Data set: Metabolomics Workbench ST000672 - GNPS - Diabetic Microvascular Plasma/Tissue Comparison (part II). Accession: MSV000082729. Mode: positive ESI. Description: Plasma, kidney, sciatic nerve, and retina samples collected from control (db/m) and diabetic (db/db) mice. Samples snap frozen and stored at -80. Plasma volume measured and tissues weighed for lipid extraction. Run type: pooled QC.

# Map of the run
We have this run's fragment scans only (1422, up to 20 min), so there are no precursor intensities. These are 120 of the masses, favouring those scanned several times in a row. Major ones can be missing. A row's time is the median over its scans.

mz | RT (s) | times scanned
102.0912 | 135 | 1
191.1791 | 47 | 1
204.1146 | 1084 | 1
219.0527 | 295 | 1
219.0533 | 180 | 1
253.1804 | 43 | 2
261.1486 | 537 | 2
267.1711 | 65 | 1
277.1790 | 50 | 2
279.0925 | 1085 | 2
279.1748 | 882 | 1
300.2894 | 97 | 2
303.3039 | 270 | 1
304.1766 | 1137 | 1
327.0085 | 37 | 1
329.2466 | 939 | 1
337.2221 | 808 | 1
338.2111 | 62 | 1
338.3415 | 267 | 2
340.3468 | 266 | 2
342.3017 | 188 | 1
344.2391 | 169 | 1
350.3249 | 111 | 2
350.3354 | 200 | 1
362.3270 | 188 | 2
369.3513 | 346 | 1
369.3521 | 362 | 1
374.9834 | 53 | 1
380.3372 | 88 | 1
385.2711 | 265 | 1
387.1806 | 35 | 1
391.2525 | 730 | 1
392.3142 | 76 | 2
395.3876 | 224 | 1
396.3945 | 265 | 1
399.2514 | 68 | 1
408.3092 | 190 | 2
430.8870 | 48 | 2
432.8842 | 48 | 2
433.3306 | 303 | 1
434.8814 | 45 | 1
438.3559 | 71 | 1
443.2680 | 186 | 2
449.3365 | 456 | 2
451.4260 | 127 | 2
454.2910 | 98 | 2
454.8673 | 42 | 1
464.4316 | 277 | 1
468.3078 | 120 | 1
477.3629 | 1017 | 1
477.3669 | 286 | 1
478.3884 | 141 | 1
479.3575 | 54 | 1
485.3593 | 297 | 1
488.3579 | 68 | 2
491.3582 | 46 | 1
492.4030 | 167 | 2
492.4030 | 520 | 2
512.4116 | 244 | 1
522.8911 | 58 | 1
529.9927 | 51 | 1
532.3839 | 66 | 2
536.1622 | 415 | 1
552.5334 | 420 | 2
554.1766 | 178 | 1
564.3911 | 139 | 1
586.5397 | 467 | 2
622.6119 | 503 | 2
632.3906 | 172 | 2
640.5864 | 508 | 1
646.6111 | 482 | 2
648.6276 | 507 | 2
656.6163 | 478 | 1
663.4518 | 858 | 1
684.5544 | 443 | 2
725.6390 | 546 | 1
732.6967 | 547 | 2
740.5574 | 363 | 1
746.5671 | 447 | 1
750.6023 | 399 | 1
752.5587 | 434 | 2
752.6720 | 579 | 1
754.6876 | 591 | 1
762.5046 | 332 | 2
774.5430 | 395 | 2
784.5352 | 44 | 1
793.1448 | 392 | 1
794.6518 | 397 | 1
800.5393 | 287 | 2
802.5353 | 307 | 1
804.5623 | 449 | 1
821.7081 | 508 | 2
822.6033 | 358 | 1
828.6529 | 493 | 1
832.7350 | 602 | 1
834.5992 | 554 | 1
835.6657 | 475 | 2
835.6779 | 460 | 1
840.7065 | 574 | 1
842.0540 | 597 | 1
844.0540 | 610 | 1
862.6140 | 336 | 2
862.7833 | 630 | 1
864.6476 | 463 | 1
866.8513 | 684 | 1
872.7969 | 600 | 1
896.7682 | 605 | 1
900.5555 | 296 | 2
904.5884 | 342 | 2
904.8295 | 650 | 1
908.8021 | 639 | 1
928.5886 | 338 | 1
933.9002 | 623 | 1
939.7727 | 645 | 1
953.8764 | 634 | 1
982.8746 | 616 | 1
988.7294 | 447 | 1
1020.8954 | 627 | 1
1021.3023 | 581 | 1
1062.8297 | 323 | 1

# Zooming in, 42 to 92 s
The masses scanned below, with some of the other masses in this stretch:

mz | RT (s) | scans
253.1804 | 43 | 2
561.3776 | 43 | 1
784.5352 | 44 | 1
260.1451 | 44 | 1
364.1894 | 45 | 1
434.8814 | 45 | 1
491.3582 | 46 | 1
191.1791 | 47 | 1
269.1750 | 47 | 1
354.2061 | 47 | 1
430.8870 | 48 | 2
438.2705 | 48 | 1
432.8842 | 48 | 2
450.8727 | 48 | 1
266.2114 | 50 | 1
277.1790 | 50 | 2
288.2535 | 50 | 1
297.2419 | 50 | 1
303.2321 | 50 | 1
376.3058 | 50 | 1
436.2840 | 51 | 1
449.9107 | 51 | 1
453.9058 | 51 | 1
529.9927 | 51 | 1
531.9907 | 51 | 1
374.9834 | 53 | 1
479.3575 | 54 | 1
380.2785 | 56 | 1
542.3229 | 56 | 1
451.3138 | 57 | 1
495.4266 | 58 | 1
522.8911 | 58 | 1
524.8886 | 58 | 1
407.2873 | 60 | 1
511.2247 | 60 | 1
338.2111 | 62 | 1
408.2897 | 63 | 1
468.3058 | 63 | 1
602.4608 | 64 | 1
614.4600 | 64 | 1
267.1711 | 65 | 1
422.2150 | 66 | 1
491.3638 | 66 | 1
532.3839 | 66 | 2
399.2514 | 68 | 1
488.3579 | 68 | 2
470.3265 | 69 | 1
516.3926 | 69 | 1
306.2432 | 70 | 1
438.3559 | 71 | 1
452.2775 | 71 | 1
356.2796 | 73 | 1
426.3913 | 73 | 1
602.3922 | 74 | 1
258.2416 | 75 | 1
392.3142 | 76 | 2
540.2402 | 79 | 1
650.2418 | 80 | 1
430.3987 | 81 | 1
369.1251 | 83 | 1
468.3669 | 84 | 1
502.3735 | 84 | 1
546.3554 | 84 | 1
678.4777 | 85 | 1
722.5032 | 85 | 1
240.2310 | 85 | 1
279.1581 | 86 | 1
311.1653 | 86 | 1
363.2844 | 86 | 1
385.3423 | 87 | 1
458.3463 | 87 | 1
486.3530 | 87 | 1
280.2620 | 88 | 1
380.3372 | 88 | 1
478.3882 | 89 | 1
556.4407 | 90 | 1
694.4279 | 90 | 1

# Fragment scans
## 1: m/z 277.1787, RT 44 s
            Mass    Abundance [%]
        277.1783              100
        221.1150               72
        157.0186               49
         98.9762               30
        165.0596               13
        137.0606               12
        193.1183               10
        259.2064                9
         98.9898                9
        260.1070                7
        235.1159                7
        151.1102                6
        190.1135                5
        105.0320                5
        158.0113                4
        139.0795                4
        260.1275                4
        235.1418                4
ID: The ion is C17H25O3+. A better scan would help confirm this.

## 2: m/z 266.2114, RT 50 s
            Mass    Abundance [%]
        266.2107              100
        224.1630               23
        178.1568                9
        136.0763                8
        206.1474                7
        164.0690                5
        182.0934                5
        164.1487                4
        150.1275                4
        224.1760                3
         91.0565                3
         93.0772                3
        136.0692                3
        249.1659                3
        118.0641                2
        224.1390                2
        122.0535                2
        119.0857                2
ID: Best ion formula, uncertain: C16H28NO2+.

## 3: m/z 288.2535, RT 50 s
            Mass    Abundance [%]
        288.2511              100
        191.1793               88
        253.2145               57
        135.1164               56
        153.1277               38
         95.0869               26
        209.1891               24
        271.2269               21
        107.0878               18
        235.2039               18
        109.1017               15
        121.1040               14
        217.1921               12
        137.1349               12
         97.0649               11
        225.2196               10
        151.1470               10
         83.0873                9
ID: Mass differences fit NH3 to 271.2269.

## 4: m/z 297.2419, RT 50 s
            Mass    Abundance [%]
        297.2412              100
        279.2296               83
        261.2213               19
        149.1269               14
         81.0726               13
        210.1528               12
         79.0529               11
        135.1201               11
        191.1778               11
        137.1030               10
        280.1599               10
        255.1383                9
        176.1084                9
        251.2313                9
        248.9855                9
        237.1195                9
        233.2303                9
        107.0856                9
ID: The ion is C18H33O3+.

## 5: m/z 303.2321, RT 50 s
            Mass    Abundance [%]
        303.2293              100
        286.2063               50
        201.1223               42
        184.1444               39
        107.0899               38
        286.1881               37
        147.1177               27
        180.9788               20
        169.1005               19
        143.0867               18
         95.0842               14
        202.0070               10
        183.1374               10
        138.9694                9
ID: Best ion formula, uncertain: C20H31O2+. A better scan would help confirm this.

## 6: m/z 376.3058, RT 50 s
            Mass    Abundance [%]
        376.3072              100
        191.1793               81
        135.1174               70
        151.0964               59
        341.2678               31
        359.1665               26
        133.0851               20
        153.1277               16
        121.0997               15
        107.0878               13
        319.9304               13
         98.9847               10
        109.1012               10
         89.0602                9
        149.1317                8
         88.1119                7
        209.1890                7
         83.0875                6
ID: Best ion formula, uncertain: C20H42NO5+. Confidence 0.75.
Assigned peaks:
376.3072 C20H42NO5+ precursor
341.2678 C20H37O4+
191.1793 C14H23+
153.1277 C10H17O+
151.0964 C6H15O4+
149.1317 C11H17+
135.1174 C10H15+
109.1012 C8H13+

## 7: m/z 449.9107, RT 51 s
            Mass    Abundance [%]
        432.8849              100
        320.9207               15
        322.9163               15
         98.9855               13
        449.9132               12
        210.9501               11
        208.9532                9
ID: Likely inorganic or metal-containing ion. Confidence 0.80.

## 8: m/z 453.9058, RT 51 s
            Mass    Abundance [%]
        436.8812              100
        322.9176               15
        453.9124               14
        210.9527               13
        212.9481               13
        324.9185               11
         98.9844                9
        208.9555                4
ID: Likely inorganic or metal-containing ion. Confidence 0.80.

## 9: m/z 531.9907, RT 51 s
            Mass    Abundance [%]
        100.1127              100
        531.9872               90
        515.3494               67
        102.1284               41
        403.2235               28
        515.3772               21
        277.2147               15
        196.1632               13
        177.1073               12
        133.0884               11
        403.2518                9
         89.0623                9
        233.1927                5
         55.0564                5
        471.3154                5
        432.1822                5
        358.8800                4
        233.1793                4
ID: By mass alone: 102.1284 C6H16N+, 100.1127 C6H14N+.

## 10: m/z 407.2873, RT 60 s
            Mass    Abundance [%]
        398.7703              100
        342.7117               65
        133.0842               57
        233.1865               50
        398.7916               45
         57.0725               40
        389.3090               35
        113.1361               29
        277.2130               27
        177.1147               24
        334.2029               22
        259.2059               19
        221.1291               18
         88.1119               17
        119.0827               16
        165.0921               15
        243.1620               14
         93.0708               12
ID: By mass alone: 165.0921 C10H13O2+, 93.0708 C7H9+, 88.1119 C5H14N+.

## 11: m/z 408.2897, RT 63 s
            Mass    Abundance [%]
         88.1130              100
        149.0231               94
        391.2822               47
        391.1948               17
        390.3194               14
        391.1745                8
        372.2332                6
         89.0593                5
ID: By mass alone: 89.0593 C4H9O2+, 88.1130 C5H14N+.

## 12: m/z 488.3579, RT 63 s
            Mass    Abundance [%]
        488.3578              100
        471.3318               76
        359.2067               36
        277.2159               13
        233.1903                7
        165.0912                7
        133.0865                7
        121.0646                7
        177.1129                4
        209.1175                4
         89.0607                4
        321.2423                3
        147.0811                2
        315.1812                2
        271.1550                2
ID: Tentatively CC(C)(C)CC(C)(C)c1ccc(OCCOCCOCCOCCOCCOCCO)cc1 or a related isomer (C26H46O7, [M+NH4]+). Confidence 0.53.
Ranked candidates for C26H46O7 [M+NH4]+:
CC(C)(C)CC(C)(C)c1ccc(OCCOCCOCCOCCOCCOCCO)cc1: 46%
other: 54%
Assigned peaks:
488.3578 C26H50NO7+ precursor
471.3318 C26H47O7+
359.2067 C18H31O7+
233.1903 C16H25O+
209.1175 C12H17O3+
165.0912 C10H13O2+
121.0646 C8H9O+

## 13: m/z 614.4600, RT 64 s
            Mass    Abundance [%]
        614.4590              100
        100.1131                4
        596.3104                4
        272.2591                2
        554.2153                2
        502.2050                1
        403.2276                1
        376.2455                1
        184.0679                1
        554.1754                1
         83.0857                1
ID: By mass alone: 100.1131 C6H14N+, 83.0857 C6H11+.

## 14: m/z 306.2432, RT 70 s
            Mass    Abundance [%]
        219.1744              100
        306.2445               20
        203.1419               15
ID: The ion is C19H32NO2+. Confidence 0.99.
Assigned peaks:
306.2445 C19H32NO2+ precursor
219.1744 C15H23O+
203.1419 C14H19O+

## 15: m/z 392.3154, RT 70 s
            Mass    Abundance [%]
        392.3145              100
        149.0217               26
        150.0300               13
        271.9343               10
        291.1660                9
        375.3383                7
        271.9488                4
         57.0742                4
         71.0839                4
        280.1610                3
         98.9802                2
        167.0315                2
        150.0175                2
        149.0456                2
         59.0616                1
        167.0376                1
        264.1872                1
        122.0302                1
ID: Best ion formula, uncertain: C22H43NNaO3+. Another ion of the same compound would help confirm this.

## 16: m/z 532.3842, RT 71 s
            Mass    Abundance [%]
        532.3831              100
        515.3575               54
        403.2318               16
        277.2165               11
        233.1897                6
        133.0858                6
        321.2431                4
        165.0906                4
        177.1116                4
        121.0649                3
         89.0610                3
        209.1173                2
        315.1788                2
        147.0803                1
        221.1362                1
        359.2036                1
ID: [M+NH4]+ of C28H50O8, probably CC(C)(C)CC(C)(C)c1ccc(OCCOCCOCCOCCOCCOCCOCCO)cc1. Confidence 0.73.
Ranked candidates for C28H50O8 [M+NH4]+:
CC(C)(C)CC(C)(C)c1ccc(OCCOCCOCCOCCOCCOCCOCCO)cc1: 73%
CCCCCC(C)(C)c1ccc(OCCOCCOCCOCCOCCOCCOCCO)cc1: 3%
other: 24%
Assigned peaks:
532.3831 C28H54NO8+ precursor
515.3575 C28H51O8+
403.2318 C20H35O8+
277.2165 C18H29O2+
233.1897 C16H25O+
209.1173 C12H17O3+
165.0906 C10H13O2+
121.0649 C8H9O+

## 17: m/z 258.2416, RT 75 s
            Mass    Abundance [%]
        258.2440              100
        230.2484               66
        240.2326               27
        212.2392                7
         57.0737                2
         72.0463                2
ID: Likely formula C15H31NO2 ([M+H]+, ion C15H32NO2+). Confidence 0.93.
Assigned peaks:
258.2440 C15H32NO2+ precursor
240.2326 C15H30NO+
230.2484 C14H32NO+

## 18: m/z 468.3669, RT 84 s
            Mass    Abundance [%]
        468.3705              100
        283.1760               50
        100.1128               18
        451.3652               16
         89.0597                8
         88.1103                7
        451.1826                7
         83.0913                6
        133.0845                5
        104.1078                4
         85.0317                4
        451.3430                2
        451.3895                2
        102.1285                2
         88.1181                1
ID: By mass alone: 104.1078 C5H14NO+, 100.1128 C6H14N+, 89.0597 C4H9O2+. Possible markers: 89.0597 (polyethylene glycol unit).

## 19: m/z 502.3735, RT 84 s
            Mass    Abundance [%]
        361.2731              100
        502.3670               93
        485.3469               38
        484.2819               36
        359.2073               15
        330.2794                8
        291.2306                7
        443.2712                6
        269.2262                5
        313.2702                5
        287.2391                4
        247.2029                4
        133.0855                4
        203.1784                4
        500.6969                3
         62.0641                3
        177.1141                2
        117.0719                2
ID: Best ion formula, uncertain: C27H52NO7+. A better scan would help confirm this.

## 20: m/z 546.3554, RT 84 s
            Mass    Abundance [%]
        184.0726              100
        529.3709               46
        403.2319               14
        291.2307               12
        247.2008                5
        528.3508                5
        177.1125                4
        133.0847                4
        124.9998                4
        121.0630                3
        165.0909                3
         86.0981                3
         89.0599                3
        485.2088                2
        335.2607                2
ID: Likely formula C28H52NO7P ([M+H]+, ion C28H53NO7P+). Confidence 0.87.
Assigned peaks:
291.2307 C19H31O2+
184.0726 C5H15NO4P+

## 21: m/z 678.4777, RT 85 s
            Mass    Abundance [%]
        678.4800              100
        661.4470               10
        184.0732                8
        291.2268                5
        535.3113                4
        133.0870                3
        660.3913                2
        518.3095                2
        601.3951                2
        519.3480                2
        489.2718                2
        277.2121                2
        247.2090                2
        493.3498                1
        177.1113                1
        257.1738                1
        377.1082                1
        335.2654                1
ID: By mass alone: 133.0870 C6H13O3+. Possible markers: 133.0870 (polyethylene glycol unit).

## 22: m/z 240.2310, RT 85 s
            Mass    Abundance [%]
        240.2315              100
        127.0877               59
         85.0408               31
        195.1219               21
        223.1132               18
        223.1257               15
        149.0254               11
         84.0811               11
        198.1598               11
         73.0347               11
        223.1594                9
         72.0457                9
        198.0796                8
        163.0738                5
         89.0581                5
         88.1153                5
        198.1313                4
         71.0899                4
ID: By mass alone: 84.0811 C5H10N+. Possible markers: 84.0811 (lysine or pipecolate immonium).

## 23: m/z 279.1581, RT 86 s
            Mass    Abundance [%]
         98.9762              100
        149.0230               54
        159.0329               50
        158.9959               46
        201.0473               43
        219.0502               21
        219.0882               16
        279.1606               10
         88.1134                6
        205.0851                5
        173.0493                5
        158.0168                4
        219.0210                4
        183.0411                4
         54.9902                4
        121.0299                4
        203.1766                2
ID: Likely calcium adduct ion: CaC10H27N2O4+. Confidence 0.73.

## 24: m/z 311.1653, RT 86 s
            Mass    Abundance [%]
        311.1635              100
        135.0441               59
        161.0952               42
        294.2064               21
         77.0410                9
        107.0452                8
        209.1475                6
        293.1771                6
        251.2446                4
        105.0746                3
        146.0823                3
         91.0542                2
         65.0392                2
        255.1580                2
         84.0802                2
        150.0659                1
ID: [M+H]+ of C20H22O3; best candidate, uncertain: Avobenzone, COc1ccc(C(=O)CC(=O)c2ccc(C(C)(C)C)cc2)cc1. Confidence 0.64.
Ranked candidates for C20H22O3 [M+H]+:
Avobenzone, COc1ccc(C(=O)CC(=O)c2ccc(C(C)(C)C)cc2)cc1: 64%
other: 36%
Assigned peaks:
311.1635 C20H23O3+ precursor
161.0952 C11H13O+
135.0441 C8H7O2+

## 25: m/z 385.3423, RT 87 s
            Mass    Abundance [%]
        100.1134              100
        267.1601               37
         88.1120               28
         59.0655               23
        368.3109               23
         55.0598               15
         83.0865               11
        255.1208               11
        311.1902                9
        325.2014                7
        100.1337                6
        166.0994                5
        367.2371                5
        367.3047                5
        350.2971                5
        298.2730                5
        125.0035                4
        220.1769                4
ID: Best ion formula, uncertain: C22H45N2O3+.

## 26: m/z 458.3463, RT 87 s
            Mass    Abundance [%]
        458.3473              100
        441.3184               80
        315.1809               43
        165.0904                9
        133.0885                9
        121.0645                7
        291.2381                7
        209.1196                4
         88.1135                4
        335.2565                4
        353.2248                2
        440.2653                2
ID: Best ion formula, uncertain: C25H48NO6+. Another ion of the same compound would help confirm this.

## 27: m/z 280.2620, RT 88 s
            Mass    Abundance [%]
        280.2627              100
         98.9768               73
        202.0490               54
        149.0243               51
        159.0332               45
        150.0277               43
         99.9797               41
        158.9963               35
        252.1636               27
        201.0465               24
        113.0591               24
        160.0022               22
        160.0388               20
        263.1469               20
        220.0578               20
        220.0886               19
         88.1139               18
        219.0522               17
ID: Best ion formula, uncertain: C18H34NO+. A better scan would help confirm this. Much of the strong signal is not assigned to this ion.

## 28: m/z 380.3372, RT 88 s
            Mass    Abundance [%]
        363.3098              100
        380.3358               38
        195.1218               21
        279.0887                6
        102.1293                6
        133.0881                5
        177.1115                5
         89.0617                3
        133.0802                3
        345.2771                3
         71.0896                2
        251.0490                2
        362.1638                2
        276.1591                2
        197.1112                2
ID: Not annotated.

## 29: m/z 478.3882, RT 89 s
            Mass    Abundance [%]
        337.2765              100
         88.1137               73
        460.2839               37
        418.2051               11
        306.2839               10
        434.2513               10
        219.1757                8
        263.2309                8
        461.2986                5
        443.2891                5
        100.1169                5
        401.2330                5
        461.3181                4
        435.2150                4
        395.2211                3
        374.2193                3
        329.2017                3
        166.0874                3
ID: The ion is C29H52NO4+. A better scan would help confirm this.

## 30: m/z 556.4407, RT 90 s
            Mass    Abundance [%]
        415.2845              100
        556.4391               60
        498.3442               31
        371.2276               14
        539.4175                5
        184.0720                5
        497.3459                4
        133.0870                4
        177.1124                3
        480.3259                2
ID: Best ion formula, uncertain: C28H62NO9+.

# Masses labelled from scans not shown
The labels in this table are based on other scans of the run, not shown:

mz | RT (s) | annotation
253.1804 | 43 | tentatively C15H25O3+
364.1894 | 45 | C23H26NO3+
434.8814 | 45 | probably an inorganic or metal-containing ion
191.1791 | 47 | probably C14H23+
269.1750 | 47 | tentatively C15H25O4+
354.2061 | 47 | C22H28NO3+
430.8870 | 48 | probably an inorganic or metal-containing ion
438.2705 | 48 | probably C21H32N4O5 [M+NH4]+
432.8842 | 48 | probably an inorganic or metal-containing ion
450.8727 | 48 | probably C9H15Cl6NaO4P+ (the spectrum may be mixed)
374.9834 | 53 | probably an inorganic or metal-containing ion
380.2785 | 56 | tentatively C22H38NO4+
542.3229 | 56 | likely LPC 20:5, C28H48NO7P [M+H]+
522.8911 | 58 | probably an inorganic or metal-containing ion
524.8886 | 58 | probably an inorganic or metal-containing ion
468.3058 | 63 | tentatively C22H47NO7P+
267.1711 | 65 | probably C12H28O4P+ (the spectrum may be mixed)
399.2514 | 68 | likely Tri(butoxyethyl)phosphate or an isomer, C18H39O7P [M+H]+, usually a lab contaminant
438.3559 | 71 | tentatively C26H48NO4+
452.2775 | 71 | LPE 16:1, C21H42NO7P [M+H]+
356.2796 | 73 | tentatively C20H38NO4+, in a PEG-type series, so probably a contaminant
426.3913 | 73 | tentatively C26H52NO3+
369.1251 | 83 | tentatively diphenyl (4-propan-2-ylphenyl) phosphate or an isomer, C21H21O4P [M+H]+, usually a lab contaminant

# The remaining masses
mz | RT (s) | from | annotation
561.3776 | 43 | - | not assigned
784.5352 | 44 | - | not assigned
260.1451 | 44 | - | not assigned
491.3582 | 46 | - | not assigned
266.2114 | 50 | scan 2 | tentatively C16H28NO2+
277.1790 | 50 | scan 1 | probably C17H25O3+
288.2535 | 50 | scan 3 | not assigned
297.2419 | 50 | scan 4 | probably C18H33O3+
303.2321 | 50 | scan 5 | tentatively C20H31O2+
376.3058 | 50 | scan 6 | tentatively C20H42NO5+
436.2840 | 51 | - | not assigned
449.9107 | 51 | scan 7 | probably an inorganic or metal-containing ion
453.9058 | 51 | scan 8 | probably an inorganic or metal-containing ion
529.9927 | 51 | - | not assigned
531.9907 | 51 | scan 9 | not assigned
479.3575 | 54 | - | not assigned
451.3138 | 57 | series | likely an ethoxylated polymer, one of a series with steps of C2H4O
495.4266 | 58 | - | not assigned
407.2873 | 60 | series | likely an ethoxylated polymer, one of a series with steps of C2H4O
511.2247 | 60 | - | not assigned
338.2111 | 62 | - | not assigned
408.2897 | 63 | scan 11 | not assigned
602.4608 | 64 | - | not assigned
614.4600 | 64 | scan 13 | not assigned
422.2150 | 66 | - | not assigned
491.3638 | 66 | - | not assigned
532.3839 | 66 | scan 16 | likely CC(C)(C)CC(C)(C)c1ccc(OCCOCCOCCOCCOCCOCCOCCO)cc1, C28H50O8 [M+NH4]+, usually a lab contaminant
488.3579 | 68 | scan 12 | tentatively CC(C)(C)CC(C)(C)c1ccc(OCCOCCOCCOCCOCCOCCO)cc1 or an isomer, C26H46O7 [M+NH4]+, usually a lab contaminant
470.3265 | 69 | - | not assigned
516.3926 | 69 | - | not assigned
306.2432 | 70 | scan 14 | C19H32NO2+
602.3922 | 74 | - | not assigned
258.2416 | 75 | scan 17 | probably C15H31NO2 [M+H]+
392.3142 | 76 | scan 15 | tentatively C22H43NNaO3+
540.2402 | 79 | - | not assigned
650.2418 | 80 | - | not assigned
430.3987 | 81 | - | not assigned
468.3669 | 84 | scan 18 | not assigned
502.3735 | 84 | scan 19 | tentatively C27H52NO7+
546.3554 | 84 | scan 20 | probably C28H52NO7P [M+H]+
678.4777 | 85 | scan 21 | not assigned
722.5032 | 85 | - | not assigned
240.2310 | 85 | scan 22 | not assigned
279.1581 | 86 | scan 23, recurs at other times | probably a calcium adduct ion (perhaps background, or a peak's tail)
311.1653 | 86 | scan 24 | tentatively Avobenzone, C20H22O3 [M+H]+
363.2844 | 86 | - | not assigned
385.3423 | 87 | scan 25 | tentatively C22H45N2O3+
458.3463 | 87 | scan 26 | tentatively C25H48NO6+
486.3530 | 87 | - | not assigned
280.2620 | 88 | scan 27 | tentatively C18H34NO+ (the spectrum may be mixed)
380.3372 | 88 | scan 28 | not assigned
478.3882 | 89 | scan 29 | probably C29H52NO4+
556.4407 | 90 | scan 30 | tentatively C28H62NO9+
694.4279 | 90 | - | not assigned